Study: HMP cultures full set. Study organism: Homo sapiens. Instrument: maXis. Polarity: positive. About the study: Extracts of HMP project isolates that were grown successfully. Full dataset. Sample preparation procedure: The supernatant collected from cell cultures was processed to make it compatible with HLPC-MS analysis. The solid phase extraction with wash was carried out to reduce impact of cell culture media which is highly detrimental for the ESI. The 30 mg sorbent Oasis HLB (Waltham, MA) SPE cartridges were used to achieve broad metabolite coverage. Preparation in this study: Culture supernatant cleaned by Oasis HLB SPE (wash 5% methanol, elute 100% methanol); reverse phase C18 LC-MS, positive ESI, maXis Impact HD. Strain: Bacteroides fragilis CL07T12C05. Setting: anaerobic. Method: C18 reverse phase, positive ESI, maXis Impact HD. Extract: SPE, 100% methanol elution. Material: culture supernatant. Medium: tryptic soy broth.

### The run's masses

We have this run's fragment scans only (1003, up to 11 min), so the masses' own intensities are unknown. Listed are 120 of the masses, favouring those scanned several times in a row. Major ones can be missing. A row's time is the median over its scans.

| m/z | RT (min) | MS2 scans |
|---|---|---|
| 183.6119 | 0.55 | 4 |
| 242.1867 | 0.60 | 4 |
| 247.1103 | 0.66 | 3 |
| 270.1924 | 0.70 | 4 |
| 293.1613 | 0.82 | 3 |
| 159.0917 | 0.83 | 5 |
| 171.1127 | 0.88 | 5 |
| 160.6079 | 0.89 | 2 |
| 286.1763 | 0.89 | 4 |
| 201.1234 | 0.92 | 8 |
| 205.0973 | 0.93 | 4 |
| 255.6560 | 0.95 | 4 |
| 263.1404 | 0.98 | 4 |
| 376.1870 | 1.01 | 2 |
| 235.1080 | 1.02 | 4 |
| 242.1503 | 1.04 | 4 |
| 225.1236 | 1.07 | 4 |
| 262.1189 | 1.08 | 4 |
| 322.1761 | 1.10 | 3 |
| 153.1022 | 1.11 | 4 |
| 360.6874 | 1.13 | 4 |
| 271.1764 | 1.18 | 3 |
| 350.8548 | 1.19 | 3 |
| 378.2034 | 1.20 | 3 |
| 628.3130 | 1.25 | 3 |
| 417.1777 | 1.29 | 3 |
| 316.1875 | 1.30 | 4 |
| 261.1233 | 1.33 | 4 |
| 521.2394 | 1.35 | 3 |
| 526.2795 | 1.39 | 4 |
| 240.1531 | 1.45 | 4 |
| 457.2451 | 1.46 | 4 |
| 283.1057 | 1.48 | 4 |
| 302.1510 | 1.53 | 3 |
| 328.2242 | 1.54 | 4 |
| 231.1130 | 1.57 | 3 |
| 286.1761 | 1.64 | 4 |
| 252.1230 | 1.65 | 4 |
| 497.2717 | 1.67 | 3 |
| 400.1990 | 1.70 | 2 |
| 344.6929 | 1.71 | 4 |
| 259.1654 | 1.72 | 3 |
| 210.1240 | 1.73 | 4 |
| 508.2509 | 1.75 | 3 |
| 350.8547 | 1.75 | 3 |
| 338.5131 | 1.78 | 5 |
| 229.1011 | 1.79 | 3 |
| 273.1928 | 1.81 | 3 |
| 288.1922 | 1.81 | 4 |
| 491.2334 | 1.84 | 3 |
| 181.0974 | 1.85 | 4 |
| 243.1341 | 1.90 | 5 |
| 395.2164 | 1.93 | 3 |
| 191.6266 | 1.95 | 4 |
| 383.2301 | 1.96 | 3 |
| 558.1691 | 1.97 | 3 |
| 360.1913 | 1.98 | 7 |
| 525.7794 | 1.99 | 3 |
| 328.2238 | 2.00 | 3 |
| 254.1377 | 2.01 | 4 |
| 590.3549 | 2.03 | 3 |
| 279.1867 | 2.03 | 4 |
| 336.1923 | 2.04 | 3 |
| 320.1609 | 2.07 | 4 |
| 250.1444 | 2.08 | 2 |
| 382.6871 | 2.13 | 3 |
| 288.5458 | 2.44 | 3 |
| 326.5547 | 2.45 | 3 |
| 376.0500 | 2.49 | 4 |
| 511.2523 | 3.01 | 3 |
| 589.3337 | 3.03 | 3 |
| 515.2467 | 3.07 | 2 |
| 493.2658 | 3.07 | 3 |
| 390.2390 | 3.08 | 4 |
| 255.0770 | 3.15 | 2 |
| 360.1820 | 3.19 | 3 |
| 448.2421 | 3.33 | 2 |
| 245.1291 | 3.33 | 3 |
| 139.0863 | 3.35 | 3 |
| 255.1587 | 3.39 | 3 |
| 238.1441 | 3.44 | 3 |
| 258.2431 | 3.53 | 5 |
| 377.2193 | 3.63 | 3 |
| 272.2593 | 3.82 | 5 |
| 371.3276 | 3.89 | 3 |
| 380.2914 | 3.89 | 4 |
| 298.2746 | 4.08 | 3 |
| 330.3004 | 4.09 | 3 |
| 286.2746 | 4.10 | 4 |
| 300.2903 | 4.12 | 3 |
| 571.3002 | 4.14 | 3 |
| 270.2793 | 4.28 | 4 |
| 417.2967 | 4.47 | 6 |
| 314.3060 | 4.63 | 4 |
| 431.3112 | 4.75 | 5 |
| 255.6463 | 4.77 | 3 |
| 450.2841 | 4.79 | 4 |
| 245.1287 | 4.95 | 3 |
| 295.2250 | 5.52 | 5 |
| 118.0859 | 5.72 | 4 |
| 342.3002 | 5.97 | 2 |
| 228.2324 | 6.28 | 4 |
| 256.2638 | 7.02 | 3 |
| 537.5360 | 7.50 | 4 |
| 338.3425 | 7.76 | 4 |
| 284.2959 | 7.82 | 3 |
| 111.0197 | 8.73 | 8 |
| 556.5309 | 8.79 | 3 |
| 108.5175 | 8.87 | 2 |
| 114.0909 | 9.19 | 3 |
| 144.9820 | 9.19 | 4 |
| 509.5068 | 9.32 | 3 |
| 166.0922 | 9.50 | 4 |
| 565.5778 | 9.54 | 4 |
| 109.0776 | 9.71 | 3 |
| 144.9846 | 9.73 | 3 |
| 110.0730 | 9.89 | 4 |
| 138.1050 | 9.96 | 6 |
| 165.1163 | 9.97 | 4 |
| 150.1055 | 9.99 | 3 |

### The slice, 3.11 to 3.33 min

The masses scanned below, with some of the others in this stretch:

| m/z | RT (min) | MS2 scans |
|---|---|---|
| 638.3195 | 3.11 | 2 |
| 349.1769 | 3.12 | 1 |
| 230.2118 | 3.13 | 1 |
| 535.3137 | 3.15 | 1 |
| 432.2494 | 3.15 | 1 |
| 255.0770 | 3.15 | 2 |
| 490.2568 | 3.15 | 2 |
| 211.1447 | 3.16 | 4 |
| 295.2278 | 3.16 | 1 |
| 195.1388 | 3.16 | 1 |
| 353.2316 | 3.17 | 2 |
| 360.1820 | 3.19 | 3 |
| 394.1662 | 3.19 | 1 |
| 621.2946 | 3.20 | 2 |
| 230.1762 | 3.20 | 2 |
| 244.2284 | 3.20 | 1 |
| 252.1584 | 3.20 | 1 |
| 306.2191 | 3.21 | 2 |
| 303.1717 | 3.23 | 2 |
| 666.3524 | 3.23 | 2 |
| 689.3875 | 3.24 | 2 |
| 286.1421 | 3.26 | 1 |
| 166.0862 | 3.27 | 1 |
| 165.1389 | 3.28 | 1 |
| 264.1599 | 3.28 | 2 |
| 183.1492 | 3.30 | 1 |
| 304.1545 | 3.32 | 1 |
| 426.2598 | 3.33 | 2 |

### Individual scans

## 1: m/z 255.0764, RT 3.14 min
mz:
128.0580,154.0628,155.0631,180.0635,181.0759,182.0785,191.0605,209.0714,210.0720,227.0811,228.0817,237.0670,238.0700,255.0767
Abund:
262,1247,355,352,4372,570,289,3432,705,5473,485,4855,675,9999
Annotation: Ion C14H11N2O3+, likely [M+H]+ of C14H10N2O3; structure open.
Candidates for C14H10N2O3 [M+H]+, with the chance of each: 15% 9H-Pyrido(3,4-b)indole-3-carboxylic acid, 1-acetyl-, CC(=O)c1nc(C(=O)O)cc2c1[nH]c1ccccc12 | 10% O=C(O)c1cc2c([nH]c3ccccc32)c(C=CO)n1 (in silico) | 75% not listed
Peaks: 255.0767 precursor | 237.0670 C14H9N2O2+ (H2O lost) | 227.0811 C13H11N2O2+ (CO lost) | 209.0714 C13H9N2O+ (CH2O2 lost) | 191.0605 C13H7N2+ (CH2O2 + H2O lost) | 181.0759 C12H9N2+ (C2H2O3 lost)

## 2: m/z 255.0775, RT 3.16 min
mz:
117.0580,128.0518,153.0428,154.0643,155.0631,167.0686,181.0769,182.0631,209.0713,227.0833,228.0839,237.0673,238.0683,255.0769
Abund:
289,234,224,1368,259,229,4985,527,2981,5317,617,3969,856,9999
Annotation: Ion C14H11N2O3+, likely [M+H]+ of C14H10N2O3; structure open. A better scan would help confirm this.
Peaks: 255.0769 precursor | 237.0673 C14H9N2O2+ (H2O lost) | 209.0713 C13H9N2O+ (CH2O2 lost) | 181.0769 C12H9N2+ (C2H2O3 lost) | 154.0643 C11H8N+

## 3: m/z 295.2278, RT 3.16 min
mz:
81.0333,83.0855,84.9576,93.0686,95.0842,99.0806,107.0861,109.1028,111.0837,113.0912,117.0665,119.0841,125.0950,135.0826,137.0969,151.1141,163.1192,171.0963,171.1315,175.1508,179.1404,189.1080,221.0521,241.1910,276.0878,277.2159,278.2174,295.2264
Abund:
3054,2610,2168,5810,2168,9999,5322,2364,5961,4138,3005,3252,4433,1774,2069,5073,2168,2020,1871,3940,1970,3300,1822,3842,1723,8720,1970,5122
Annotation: Ion formula C18H31O3+; adduct and structure open. Some main peaks are unassigned, so the spectrum may be mixed.

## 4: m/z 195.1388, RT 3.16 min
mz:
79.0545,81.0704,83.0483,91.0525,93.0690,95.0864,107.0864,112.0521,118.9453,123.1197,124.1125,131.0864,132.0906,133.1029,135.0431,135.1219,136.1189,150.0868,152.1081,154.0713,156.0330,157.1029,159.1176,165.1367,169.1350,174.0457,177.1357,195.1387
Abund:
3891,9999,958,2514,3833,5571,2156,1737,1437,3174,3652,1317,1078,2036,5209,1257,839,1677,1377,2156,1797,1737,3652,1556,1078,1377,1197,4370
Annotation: Ion formula C12H19O2+; adduct and structure open.

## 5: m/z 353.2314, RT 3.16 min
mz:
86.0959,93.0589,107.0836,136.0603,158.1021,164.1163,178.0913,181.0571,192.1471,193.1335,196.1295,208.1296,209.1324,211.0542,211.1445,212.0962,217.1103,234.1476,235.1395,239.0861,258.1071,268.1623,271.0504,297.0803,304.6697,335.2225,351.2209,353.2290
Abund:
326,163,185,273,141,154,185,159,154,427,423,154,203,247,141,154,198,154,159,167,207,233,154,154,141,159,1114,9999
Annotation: Small ions: 86.0959 C5H12N+. Often a marker: 86.0959 (leucine or isoleucine immonium); isomers are possible. Formula: undetermined. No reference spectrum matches.

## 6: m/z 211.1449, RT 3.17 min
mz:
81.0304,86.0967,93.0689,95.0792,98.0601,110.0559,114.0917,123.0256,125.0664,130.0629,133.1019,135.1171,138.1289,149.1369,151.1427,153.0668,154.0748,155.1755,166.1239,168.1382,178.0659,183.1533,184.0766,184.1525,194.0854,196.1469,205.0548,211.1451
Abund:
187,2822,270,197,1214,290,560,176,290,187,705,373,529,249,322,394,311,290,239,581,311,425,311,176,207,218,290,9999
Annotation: Ion C11H19N2O2+, likely [M+H]+ of C11H18N2O2; structure open. Likely class: Carboxylic acids and derivatives.
Peaks: 211.1451 precursor | 168.1382 C10H18NO+ (HNCO lost) | 153.0668 C7H9N2O2+ (C4H10 lost) | 135.1171 C10H15+ (CH4N2O2 lost) | 133.1019 C10H13+ (CH6N2O2 lost) | 114.0917 C6H12NO+ (C5H7NO lost) | 98.0601 C5H8NO+ | 93.0689 C7H9+ | 86.0967 C5H12N+

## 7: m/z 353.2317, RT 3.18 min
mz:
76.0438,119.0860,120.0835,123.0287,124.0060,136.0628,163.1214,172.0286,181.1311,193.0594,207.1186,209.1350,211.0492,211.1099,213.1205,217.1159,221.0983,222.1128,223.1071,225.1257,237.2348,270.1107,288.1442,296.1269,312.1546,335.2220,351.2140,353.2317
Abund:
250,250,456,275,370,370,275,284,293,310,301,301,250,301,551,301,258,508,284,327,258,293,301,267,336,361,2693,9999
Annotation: Losses from the precursor: H2O to 335.2220. Small ions: 119.0860 C9H11+. Formula: undetermined. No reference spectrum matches.

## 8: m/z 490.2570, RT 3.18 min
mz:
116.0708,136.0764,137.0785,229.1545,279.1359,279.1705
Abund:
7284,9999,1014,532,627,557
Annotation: Small ions: 136.0764 C8H10NO+, 116.0708 C5H10NO2+. Often a marker: 136.0764 (tyrosine immonium); isomers are possible. Formula: undetermined. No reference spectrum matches.

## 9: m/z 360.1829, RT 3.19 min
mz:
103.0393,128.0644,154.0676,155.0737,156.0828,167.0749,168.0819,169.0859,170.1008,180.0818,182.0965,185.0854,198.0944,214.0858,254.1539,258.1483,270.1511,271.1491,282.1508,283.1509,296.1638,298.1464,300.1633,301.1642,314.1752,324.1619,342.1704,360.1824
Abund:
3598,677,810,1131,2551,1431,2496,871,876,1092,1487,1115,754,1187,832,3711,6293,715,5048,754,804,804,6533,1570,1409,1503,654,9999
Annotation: Tentative composition C20H26NO5+. A better scan would help confirm this.

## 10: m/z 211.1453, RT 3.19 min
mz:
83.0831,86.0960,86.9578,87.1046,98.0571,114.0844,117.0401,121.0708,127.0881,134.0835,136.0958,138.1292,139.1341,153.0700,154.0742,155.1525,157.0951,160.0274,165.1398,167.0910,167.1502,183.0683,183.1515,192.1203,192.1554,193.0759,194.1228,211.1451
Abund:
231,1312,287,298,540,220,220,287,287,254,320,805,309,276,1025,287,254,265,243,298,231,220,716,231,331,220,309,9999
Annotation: [M+H]+ of C11H18N2O2; a weak lead is Cyclo(proline-leucine), CC(C)CC1NC(=O)C2CCCN2C1=O or something close to it.

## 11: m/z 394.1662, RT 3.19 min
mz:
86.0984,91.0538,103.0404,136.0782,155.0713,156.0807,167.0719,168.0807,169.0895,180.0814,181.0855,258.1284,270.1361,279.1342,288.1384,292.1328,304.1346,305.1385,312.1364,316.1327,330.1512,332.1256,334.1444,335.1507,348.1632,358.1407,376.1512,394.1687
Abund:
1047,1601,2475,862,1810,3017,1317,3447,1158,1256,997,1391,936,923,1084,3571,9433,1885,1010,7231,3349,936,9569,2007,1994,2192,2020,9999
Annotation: Losses from the precursor: C2H4O2 to 334.1444, CH2O2 + H2O to 330.1512. Tentative formulas, best first: C23H24NO5+, score 0.69. The first would be C23H23NO5 as [M+H]+. If C23H24NO5+: fragments: 376.1512 C23H22NO4+, 358.1407 C23H20NO3+, 334.1444 C21H20NO3+, 332.1256 C21H18NO3+, 316.1327 C21H18NO2+, 312.1364 C22H18NO+, 304.1346 C20H18NO2+, 292.1328 C19H18NO2+, 288.1384 C20H18NO+, 258.1284 C19H16N+, 181.0855 C10H13O3+, 180.0814 C13H10N+, 168.0807 C12H10N+, 156.0807 C11H10N+, 91.0538 C7H7+. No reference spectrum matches.

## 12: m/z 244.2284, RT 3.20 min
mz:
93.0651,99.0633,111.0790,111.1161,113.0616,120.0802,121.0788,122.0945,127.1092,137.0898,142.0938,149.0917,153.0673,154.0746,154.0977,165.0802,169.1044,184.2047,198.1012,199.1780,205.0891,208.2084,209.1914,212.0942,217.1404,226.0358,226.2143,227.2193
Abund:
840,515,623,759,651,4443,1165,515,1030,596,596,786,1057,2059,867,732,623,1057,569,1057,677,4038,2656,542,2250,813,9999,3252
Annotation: Tentative composition C14H30NO2+.

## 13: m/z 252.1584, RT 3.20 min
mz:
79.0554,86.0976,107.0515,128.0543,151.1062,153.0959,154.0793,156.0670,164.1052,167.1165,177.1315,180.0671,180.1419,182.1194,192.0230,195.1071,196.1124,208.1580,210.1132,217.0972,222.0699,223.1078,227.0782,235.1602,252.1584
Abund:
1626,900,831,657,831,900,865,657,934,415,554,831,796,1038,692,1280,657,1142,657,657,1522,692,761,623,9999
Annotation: Tentative composition C12H23NNaO3+. This ion alone may not settle the call.

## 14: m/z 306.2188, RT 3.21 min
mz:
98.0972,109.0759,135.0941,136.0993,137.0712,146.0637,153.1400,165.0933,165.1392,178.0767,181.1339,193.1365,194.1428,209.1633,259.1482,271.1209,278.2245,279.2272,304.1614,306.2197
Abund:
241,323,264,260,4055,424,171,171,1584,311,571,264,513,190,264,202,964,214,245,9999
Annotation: Losses from the precursor: CO to 278.2245. Small ions: 165.1392 C10H17N2+, 109.0759 C6H9N2+, 98.0972 C6H12N+. Formula: undetermined. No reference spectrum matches.

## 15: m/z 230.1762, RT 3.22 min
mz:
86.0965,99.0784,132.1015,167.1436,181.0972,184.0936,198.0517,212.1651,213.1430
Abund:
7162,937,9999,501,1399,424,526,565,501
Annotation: Ion C12H24NO3+, likely [M+H]+ of C12H23NO3; structure open. Likely class: Carboxylic acids and derivatives. A better scan would help confirm this.
Peaks: 212.1651 C12H22NO2+ (H2O lost) | 167.1436 C11H19O+ (CH5NO2 lost) | 132.1015 C6H14NO2+ (C6H10O lost) | 86.0965 C5H12N+

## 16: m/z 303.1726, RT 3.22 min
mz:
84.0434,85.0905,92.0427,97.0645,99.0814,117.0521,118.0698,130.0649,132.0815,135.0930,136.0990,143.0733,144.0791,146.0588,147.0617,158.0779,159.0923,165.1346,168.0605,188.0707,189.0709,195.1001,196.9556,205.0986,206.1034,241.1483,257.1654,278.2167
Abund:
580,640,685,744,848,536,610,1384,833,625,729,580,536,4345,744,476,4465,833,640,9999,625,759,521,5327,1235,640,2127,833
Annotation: Ion C17H23N2O3+, likely [M+H]+ of C17H22N2O3; structure open. A better scan would help confirm this.
Peaks: 257.1654 C16H21N2O+ (CH2O2 lost) | 195.1001 C11H15O3+ | 189.0709 C15H9+ | 188.0707 C11H10NO2+ | 159.0923 C10H11N2+ | 146.0588 C9H8NO+ | 132.0815 C9H10N+ | 130.0649 C9H8N+ | 99.0814 C6H11O+ | 97.0645 C6H9O+ | 84.0434 C4H6NO+

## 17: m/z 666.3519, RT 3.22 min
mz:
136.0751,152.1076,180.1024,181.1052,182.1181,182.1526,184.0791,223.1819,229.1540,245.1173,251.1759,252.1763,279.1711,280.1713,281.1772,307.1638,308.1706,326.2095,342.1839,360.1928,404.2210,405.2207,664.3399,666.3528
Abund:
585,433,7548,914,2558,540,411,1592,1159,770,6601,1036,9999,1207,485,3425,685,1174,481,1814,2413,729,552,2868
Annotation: Tentative composition C35H48N5O8+.
Peaks: 666.3528 precursor | 405.2207 C18H33N2O8+ | 404.2210 C26H30NO3+ | 307.1638 C16H23N2O4+ | 280.1713 C19H22NO+ | 279.1711 C15H23N2O3+ | 252.1763 C18H22N+ | 251.1759 C14H23N2O2+ | 245.1173 C15H17O3+ | 229.1540 C11H21N2O3+ | 182.1181 C10H16NO2+ | 180.1024 C10H14NO2+ | 152.1076 C9H14NO+ | 136.0751 C8H10NO+

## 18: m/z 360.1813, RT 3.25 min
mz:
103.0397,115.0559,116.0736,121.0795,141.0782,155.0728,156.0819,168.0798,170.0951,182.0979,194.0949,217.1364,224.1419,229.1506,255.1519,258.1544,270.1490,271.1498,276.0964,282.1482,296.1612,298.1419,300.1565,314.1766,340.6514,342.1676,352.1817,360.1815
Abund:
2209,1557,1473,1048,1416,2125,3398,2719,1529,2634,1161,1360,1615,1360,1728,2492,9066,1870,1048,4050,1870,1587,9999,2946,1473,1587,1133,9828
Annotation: Ion C20H26NO5+, likely [M+H]+ of C20H25NO5; structure open.
Peaks: 360.1815 precursor | 342.1676 C20H24NO4+ (H2O lost) | 314.1766 C19H24NO3+ (CH2O2 lost) | 298.1419 C18H20NO3+ (C2H6O2 lost) | 296.1612 C16H24O5+• | 282.1482 C18H20NO2+ (C2H6O3 lost) | 270.1490 C17H20NO2+ (C3H6O3 lost) | 224.1419 C16H18N+ | 194.0949 C14H12N+ | 170.0951 C12H12N+ | 168.0798 C12H10N+ | 155.0728 C11H9N+• | 103.0397 C4H7O3+

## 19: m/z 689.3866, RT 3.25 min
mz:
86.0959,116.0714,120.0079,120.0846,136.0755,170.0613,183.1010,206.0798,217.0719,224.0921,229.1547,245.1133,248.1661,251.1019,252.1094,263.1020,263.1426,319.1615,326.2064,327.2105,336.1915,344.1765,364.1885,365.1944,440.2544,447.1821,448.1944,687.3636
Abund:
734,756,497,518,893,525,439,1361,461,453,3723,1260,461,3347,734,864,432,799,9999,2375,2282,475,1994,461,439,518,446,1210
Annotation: Small ions: 116.0714 C5H10NO2+, 86.0959 C5H12N+. Tentative formulas, best first: C33H57N2O13+, score 0.16. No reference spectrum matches.

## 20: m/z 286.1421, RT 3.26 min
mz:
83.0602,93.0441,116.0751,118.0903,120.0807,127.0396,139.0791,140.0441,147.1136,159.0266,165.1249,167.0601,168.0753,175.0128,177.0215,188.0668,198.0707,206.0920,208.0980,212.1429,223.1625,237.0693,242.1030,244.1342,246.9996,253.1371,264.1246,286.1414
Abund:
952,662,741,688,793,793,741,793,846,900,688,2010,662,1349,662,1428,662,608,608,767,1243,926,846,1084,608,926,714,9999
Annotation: Ion formula C15H21NNaO3+; adduct and structure open. This ion alone may not settle the call.

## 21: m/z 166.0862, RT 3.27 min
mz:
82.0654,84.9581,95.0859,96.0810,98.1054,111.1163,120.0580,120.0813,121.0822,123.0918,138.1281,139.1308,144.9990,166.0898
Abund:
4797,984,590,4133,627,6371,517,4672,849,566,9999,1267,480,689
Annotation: Ion C9H12NO2+, likely [M+H]+ of C9H11NO2; structure open. Some main peaks are unassigned, so the spectrum may be mixed.

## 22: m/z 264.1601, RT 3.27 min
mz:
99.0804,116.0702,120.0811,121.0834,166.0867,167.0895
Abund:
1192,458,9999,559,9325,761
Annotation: [M+H]+ of Phe-C6:0 (C15H21NO3); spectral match. CCCCCC(=O)NC(Cc1ccccc1)C(=O)O.
Peaks: 166.0867 C9H12NO2+ (piece *NC(Cc1ccccc1)C(=O)O) | 120.0811 C8H10N+ phenylalanine immonium | 99.0804 C6H11O+ (piece *C(=O)CCCCC)

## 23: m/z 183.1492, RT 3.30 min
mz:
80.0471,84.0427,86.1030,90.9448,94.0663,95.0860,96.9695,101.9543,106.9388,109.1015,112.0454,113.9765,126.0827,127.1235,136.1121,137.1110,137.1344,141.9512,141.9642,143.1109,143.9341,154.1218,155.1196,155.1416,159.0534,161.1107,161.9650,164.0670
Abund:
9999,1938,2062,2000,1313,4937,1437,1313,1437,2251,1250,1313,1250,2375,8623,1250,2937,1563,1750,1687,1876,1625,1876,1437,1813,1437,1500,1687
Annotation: Tentative composition C10H19N2O+.

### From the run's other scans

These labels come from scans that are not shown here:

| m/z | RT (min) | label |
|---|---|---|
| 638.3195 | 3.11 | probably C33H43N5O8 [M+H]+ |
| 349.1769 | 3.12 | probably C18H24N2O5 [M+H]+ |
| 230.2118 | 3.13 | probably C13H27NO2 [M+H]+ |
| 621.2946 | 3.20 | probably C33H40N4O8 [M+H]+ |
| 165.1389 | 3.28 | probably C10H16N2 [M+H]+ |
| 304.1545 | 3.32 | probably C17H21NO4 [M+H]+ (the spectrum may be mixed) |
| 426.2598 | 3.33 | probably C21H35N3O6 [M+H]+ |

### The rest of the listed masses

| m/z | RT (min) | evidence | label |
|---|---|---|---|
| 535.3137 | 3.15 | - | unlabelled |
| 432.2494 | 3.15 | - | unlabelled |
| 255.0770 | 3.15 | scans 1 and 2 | probably C14H10N2O3 [M+H]+ |
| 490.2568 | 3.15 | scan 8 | unlabelled |
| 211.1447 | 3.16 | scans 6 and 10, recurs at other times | tentatively Cyclo(proline-leucine) or an isomer, C11H18N2O2 [M+H]+ (perhaps background, or a peak's tail) |
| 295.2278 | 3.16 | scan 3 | probably C18H31O3+ (the spectrum may be mixed) |
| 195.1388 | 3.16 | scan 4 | probably C12H19O2+ |
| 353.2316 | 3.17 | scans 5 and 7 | unlabelled |
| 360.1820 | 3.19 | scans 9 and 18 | probably C20H25NO5 [M+H]+ |
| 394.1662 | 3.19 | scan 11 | unlabelled |
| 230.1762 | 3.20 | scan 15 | probably C12H23NO3 [M+H]+ |
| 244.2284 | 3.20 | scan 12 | tentatively C14H30NO2+ |
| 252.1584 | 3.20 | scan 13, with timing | probably [M+Na]+ of the molecule that gives 230.1762 (C12H23NO3) |
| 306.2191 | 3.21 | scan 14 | unlabelled |
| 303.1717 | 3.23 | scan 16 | probably C17H22N2O3 [M+H]+ |
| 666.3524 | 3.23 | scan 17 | tentatively C35H48N5O8+ |
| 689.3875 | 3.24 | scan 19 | unlabelled |
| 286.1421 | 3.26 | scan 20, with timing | probably [M+Na]+ of the molecule that gives 264.1599 (putatively Phe-C6:0) |
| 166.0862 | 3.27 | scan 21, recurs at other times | probably C9H11NO2 [M+H]+ (the spectrum may be mixed) (perhaps background, or a peak's tail) |
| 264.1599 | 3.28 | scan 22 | putatively Phe-C6:0, C15H21NO3 [M+H]+ |
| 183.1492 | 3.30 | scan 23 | tentatively C10H19N2O+ |

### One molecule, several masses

- At 3.20 min, 2 masses probably come from one molecule, C12H23NO3: 230.1762 [M+H]+ and 252.1584 [M+Na]+.
- At 3.28 min, 2 masses probably come from one molecule, putatively Phe-C6:0 (C15H21NO3): 264.1599 [M+H]+ and 286.1421 [M+Na]+.